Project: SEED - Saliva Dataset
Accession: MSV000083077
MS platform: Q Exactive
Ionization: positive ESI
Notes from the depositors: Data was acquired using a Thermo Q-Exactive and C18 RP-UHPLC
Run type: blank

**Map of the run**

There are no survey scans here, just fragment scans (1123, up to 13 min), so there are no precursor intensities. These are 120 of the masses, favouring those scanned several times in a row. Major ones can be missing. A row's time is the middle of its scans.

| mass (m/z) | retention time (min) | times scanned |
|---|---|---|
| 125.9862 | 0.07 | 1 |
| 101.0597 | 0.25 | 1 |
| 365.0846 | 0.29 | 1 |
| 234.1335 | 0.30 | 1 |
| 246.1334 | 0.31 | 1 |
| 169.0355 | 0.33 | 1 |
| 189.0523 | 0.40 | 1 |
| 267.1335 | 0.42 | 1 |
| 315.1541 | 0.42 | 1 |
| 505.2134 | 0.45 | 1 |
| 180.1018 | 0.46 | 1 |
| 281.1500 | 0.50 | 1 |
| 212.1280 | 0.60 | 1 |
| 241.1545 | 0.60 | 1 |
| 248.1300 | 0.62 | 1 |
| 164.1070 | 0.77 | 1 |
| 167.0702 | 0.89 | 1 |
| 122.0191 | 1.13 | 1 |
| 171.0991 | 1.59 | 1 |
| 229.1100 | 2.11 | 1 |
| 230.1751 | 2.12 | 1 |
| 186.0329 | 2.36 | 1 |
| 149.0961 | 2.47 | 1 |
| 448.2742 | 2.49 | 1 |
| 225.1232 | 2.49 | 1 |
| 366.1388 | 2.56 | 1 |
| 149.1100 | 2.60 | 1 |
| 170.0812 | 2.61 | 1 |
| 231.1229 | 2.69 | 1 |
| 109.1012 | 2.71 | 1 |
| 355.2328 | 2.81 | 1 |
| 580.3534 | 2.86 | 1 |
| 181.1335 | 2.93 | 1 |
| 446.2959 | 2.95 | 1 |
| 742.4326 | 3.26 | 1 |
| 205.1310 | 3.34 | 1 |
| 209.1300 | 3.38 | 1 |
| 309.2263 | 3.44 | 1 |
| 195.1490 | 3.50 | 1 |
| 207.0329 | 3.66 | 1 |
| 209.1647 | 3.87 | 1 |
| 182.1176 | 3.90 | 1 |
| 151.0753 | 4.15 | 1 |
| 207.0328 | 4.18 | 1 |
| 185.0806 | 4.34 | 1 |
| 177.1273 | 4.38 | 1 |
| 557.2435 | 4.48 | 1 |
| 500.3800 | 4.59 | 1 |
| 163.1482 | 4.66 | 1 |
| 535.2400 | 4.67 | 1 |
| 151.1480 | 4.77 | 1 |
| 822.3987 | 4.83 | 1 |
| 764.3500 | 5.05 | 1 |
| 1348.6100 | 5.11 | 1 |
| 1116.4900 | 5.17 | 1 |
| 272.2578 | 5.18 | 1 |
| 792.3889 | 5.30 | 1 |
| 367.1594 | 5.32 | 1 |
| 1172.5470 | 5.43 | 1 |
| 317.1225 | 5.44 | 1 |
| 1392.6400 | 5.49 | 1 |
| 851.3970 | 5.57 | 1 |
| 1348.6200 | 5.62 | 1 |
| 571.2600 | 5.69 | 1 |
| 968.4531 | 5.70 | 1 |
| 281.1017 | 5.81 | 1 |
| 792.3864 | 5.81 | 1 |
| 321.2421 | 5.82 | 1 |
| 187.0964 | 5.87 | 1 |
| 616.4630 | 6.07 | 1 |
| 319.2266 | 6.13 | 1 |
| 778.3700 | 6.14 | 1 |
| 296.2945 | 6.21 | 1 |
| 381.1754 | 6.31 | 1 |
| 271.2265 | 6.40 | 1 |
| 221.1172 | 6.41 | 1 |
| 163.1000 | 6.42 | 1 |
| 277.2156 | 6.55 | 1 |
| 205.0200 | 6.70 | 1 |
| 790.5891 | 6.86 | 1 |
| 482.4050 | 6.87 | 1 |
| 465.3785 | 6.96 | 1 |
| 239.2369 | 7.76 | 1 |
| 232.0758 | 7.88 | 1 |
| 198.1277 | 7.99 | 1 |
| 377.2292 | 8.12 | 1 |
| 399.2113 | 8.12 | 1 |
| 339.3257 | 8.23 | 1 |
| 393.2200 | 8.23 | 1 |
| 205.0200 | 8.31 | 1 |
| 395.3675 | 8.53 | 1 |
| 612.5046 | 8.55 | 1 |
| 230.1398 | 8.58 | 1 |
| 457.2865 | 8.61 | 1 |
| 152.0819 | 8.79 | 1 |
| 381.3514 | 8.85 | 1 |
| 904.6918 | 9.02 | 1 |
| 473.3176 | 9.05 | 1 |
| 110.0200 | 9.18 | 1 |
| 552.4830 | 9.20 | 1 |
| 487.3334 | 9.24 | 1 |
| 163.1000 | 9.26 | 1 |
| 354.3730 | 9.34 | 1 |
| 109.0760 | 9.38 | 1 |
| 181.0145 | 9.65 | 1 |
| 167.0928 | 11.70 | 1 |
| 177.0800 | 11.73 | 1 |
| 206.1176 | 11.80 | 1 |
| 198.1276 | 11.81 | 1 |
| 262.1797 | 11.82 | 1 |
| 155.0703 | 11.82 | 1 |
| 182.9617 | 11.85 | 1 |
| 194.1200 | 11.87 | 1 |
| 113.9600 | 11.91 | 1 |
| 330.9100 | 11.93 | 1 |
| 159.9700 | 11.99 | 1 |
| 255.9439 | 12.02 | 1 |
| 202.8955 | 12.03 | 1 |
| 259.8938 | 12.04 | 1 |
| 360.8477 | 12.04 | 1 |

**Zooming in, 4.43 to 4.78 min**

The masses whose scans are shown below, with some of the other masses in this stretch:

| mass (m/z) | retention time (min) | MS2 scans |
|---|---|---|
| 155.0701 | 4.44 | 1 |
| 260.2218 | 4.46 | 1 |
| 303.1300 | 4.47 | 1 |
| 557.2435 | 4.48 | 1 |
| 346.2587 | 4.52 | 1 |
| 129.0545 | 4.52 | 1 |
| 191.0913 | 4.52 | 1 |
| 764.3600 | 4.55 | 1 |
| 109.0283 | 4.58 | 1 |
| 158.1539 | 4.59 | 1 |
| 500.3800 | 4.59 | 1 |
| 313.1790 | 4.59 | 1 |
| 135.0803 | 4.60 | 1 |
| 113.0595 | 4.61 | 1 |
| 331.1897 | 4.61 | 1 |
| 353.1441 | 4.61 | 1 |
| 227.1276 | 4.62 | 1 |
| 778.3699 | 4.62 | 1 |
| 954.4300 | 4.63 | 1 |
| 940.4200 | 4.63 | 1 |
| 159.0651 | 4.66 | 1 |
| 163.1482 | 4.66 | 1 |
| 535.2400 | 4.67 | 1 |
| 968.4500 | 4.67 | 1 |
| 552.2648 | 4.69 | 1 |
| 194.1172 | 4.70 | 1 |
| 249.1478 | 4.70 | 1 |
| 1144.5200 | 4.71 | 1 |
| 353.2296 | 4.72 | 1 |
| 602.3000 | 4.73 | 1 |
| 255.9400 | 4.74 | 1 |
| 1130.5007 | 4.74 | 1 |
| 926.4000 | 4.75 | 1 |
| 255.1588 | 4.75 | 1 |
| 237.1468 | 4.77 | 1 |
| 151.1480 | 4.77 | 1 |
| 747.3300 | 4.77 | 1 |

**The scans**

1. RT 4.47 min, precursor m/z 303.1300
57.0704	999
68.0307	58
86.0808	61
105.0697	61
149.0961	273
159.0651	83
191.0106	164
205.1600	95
Small ions: 159.0651 C7H11O4+, 149.0961 C10H13O+, 105.0697 C8H9+, 57.0704 C4H9+. Candidate ion formulas, none certain: C11H19N4O6+ 0.44. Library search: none.

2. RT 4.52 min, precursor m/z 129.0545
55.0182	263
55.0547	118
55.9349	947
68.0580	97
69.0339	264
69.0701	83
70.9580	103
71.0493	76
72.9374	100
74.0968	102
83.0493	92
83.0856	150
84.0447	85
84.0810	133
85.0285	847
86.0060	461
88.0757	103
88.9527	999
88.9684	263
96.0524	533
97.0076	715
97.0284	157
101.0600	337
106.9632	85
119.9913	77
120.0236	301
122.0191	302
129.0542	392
Precursor loses CO to 101.0600, CH4O to 97.0284, C2H4O2 to 69.0339, C2H2O3 to 55.0547. Small ions: 101.0600 C5H9O2+, 97.0284 C5H5O2+, 85.0285 C4H5O2+, 69.0339 C4H5O+, 55.0182 C3H3O+. No formula scored well. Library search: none.

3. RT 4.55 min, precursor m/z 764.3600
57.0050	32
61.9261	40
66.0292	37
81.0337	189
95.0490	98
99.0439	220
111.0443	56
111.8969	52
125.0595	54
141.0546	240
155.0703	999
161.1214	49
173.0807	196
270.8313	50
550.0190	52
Small ions: 173.0807 C8H13O4+, 155.0703 C8H11O3+, 141.0546 C7H9O3+, 99.0439 C5H7O2+, 81.0337 C5H5O+. No formula scored well. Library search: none.

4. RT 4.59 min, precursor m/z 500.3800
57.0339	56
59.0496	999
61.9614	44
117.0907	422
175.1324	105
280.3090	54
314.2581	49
Assigned product ions: 175.1324 C9H19O3+, 117.0907 C6H13O2+, 59.0496 C3H7O+, 57.0339 C3H5O+. Likely PPG (8), CC(O)COC(C)COC(C)COC(C)COC(C)COC(C)COC(C)COC(C)CO (C24H50O9, [M+NH4]+). Estimated probability 0.72. Class: Organooxygen compounds.
Possible structures for C24H50O9 [M+NH4]+ (probability):
PPG (8), CC(O)COC(C)COC(C)COC(C)COC(C)COC(C)COC(C)COC(C)CO 0.72
CC(O)COC(C)COC(C)COC(C)COCC(C)OCC(C)OCC(C)OCC(C)O 0.06
none of these 0.22

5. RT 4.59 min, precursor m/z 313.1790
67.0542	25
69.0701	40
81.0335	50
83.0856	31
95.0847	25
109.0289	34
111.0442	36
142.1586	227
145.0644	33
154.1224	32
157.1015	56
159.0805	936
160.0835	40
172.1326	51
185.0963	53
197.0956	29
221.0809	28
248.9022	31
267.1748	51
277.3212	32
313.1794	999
Composition C20H25O3+; not identified further. A better scan would help confirm this. Estimated probability 0.91.

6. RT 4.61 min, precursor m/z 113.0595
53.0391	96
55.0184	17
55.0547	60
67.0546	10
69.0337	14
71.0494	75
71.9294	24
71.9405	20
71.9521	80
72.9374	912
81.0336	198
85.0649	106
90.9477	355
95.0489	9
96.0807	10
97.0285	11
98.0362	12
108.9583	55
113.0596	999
Precursor loses CO to 85.0649, CH4O to 81.0336, C2H4O2 to 53.0391. Likely formula C6H8O2 ([M+H]+, ion C6H9O2+).

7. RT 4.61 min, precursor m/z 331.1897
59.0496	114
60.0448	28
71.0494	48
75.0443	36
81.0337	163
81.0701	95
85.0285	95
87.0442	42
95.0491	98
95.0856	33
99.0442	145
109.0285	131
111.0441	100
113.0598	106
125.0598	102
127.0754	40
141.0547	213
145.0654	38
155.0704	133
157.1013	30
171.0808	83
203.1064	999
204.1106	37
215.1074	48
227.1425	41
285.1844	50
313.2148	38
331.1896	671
Assigned ions: 203.1064 C13H15O2+, 155.0704 C8H11O3+, 141.0547 C7H9O3+, 109.0285 C6H5O2+, 99.0442 C5H7O2+, 81.0337 C5H5O+. [M+H]+ of C20H26O4; best candidate, uncertain: 15-Hydroxy-7-oxodehydroabietic acid, CC(C)(O)c1ccc2c(c1)C(=O)CC1C(C)(C(=O)O)CCCC21C. Estimated probability 0.52.
Possible structures for C20H26O4 [M+H]+ (probability):
15-Hydroxy-7-oxodehydroabietic acid, CC(C)(O)c1ccc2c(c1)C(=O)CC1C(C)(C(=O)O)CCCC21C 0.52
none of these 0.48

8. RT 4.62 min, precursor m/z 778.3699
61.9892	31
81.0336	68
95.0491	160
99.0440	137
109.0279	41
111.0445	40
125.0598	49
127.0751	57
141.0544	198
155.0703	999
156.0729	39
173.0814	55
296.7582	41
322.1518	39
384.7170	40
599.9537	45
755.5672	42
Peaks explained: 155.0703 C8H11O3+, 141.0544 C7H9O3+, 99.0440 C5H7O2+, 95.0491 C6H7O+. Best ion formula, uncertain: C32H60NO20+. Estimated probability 0.66.

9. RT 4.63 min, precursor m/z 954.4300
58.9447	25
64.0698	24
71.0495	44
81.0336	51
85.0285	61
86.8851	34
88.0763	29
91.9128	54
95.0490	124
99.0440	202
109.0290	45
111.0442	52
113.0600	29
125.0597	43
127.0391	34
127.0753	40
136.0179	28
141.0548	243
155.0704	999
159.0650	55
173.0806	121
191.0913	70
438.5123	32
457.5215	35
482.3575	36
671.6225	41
Small ions: 173.0806 C8H13O4+, 155.0704 C8H11O3+, 141.0548 C7H9O3+, 99.0440 C5H7O2+, 95.0490 C6H7O+. No formula scored well. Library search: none.

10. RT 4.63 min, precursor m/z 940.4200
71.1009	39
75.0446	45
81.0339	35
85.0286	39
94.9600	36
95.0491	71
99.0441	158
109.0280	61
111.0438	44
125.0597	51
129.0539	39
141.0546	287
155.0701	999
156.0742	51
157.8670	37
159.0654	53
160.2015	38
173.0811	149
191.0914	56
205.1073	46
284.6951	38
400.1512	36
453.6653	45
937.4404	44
Small ions: 173.0811 C8H13O4+, 155.0701 C8H11O3+, 141.0546 C7H9O3+, 99.0441 C5H7O2+, 95.0491 C6H7O+. No formula scored well. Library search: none.

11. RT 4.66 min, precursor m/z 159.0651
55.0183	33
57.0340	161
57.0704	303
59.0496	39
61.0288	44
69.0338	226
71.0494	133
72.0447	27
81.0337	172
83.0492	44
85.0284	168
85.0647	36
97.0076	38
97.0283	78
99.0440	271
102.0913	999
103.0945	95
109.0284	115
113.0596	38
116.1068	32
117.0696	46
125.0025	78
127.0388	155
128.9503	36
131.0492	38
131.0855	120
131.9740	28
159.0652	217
Precursor loses CH4O to 127.0388, C2H4O2 to 99.0440. Likely formula C7H10O4 ([M+H]+, ion C7H11O4+). Estimated probability 0.71.

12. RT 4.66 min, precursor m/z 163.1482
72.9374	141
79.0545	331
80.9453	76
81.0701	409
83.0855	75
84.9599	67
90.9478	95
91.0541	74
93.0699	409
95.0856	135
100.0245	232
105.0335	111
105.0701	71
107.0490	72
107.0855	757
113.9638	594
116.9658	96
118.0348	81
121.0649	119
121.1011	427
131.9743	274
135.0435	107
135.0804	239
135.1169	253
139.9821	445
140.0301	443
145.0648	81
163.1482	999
Precursor loses C2H4 to 135.1169, C3H6 to 121.1011, C4H8 to 107.0855, C5H8 to 95.0856. Composition C12H19+; not identified further. A better scan would help confirm this.

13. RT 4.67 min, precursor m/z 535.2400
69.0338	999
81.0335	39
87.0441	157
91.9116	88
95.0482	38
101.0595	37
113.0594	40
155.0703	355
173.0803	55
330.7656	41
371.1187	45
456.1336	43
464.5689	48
Peaks explained: 155.0703 C8H11O3+, 69.0338 C4H5O+. Likely CC(O)CC(=O)OC(C)CC(=O)OC(C)CC(=O)OC(C)CC(=O)OC(C)CC(=O)OC(C)CC(=O)O (C24H38O13, [M+H]+). Estimated probability 0.72.
Possible structures for C24H38O13 [M+H]+ (probability):
CC(O)CC(=O)OC(C)CC(=O)OC(C)CC(=O)OC(C)CC(=O)OC(C)CC(=O)OC(C)CC(=O)O 0.72
none of these 0.28

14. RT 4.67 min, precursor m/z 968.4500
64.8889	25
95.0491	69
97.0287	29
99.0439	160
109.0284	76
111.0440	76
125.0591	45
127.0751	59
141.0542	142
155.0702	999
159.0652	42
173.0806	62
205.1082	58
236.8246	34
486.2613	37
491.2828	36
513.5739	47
Small ions: 155.0702 C8H11O3+, 111.0440 C6H7O2+, 109.0284 C6H5O2+, 99.0439 C5H7O2+, 95.0491 C6H7O+. No formula scored well. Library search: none.

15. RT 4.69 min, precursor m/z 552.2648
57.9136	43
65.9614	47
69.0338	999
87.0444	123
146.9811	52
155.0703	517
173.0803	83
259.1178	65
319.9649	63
Elutes with scan 13, and together they fit one molecule, C24H38O13, as [M+H]+ there and [M+NH4]+ here. Likely CC(O)CC(=O)OC(C)CC(=O)OC(C)CC(=O)OC(C)CC(=O)OC(C)CC(=O)OC(C)CC(=O)O (C24H38O13, [M+NH4]+). Estimated probability 0.78. Class: Carboxylic acids and derivatives.
Possible structures for C24H38O13 [M+NH4]+ (probability):
CC(O)CC(=O)OC(C)CC(=O)OC(C)CC(=O)OC(C)CC(=O)OC(C)CC(=O)OC(C)CC(=O)O 0.78
none of these 0.22

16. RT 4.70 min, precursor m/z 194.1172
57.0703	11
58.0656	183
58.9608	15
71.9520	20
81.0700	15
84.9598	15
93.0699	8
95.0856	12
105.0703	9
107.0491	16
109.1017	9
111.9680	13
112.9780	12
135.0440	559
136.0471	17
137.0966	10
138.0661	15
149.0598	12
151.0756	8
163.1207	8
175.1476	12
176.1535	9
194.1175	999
Precursor loses C3H9N to 135.0440. [M]+ of C11H16NO2; best candidate, uncertain: (4-carboxyphenyl)methyl-trimethylazanium, C[N+](C)(C)Cc1ccc(C(=O)O)cc1. Estimated probability 0.56.
Possible structures for C11H16NO2 [M]+ (probability):
(4-carboxyphenyl)methyl-trimethylazanium, C[N+](C)(C)Cc1ccc(C(=O)O)cc1 0.56
(3-carboxyphenyl)methyl-trimethylazanium, C[N+](C)(C)Cc1cccc(C(=O)O)c1 0.06
none of these 0.38

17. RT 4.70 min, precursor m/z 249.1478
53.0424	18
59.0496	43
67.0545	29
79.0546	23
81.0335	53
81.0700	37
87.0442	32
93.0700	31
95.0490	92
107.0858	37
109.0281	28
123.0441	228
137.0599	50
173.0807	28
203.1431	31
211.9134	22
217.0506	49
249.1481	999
Precursor loses CH2O2 to 203.1431. Best ion formula, uncertain: C15H21O3+. Estimated probability 0.82.

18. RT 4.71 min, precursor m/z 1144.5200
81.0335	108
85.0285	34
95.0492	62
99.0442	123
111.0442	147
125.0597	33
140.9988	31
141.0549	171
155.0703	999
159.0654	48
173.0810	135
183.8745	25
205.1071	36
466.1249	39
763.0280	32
Best ion formula, uncertain: C54H82NO25+. This ion alone may not settle the call. Estimated probability 0.60.

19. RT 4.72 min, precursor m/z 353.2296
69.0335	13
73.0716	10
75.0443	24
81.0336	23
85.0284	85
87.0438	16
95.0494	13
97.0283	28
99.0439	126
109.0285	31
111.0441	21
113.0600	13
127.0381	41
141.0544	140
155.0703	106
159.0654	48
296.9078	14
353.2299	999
Small ions: 159.0654 C7H11O4+, 141.0544 C7H9O3+, 109.0285 C6H5O2+, 99.0439 C5H7O2+, 85.0284 C4H5O2+. Candidate ion formulas, none certain: C18H34NaO5+ 0.22. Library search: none.

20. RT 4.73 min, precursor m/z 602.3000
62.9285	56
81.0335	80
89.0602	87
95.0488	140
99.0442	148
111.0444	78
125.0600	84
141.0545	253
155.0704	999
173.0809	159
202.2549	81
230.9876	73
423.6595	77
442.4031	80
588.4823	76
Likely formula C25H44O15 ([M+NH4]+, ion C25H48NO15+). Estimated probability 0.86.

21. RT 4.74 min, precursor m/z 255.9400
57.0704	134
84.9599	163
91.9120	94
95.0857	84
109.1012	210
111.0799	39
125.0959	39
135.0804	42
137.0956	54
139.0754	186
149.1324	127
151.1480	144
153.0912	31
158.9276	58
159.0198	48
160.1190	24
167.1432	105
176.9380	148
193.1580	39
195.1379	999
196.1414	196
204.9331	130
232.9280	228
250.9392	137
Reads as inorganic or metal-containing ion. A better scan would help confirm this. Estimated probability 0.78.

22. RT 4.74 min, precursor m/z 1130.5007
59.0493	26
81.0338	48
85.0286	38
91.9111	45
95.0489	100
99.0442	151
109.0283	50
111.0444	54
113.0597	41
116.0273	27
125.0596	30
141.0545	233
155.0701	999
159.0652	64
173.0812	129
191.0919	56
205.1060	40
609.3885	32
Small ions: 173.0812 C8H13O4+, 155.0701 C8H11O3+, 141.0545 C7H9O3+, 99.0442 C5H7O2+, 95.0489 C6H7O+. No formula scored well. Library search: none.

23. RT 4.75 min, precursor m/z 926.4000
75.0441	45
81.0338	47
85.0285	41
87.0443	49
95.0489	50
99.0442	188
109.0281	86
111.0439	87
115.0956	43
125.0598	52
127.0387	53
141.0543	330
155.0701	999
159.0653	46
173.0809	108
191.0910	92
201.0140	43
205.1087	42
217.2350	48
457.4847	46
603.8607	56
Small ions: 173.0809 C8H13O4+, 155.0701 C8H11O3+, 141.0543 C7H9O3+, 111.0439 C6H7O2+, 99.0442 C5H7O2+. No formula scored well. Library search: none.

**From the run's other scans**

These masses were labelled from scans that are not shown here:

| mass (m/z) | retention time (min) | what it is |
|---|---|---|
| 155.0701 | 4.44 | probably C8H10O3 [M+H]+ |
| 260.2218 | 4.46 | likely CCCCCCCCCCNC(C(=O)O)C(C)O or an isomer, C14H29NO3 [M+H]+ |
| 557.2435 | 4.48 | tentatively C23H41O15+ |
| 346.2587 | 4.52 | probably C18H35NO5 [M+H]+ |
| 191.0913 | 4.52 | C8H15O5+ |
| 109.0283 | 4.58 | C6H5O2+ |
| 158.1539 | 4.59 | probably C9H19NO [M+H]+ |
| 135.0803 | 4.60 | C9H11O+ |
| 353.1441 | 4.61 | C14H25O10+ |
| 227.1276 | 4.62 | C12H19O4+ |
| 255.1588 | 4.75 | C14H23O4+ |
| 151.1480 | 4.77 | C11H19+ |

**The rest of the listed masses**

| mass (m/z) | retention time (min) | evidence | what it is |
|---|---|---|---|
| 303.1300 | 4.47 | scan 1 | not assigned |
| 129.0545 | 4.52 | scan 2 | not assigned |
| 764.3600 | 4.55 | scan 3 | not assigned |
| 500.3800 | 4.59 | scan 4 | likely PPG (8), C24H50O9 [M+NH4]+, usually a lab contaminant |
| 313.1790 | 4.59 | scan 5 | probably C20H25O3+ |
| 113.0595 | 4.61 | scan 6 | probably C6H8O2 [M+H]+ |
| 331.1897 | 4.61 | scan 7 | tentatively 15-Hydroxy-7-oxodehydroabietic acid, C20H26O4 [M+H]+ |
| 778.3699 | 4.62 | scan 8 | tentatively C32H60NO20+ |
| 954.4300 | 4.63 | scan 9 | not assigned |
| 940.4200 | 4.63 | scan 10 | not assigned |
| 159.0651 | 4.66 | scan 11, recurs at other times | probably C7H10O4 [M+H]+ (perhaps background, or a peak's tail) |
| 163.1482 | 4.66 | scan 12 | probably C12H19+ |
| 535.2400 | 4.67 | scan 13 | likely CC(O)CC(=O)OC(C)CC(=O)OC(C)CC(=O)OC(C)CC(=O)OC(C)CC(=O)OC(C)CC(=O)O, C24H38O13 [M+H]+, usually a lab contaminant |
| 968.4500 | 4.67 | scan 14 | not assigned |
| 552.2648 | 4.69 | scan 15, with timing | probably [M+NH4]+ of the molecule that gives 535.2400 (C24H38O13), usually a lab contaminant |
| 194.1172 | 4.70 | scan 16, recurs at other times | tentatively (4-carboxyphenyl)methyl-trimethylazanium, C11H16NO2 [M]+, usually a lab contaminant (perhaps background, or a peak's tail) |
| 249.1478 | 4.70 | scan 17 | tentatively C15H21O3+ |
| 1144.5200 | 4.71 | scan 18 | tentatively C54H82NO25+ |
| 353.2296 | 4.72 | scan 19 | not assigned |
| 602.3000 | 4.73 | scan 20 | probably C25H44O15 [M+NH4]+ |
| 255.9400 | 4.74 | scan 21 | probably an inorganic or metal-containing ion |
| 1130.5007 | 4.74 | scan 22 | not assigned |
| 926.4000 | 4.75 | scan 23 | not assigned |
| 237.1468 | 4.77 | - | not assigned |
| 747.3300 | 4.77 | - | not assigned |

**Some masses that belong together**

- At 4.67 min, 2 masses probably come from one molecule, likely CC(O)CC(=O)OC(C)CC(=O)OC(C)CC(=O)OC(C)CC(=O)OC(C)CC(=O)OC(C)CC(=O)O (C24H38O13), usually a lab contaminant: 535.2400 [M+H]+ and 552.2648 [M+NH4]+.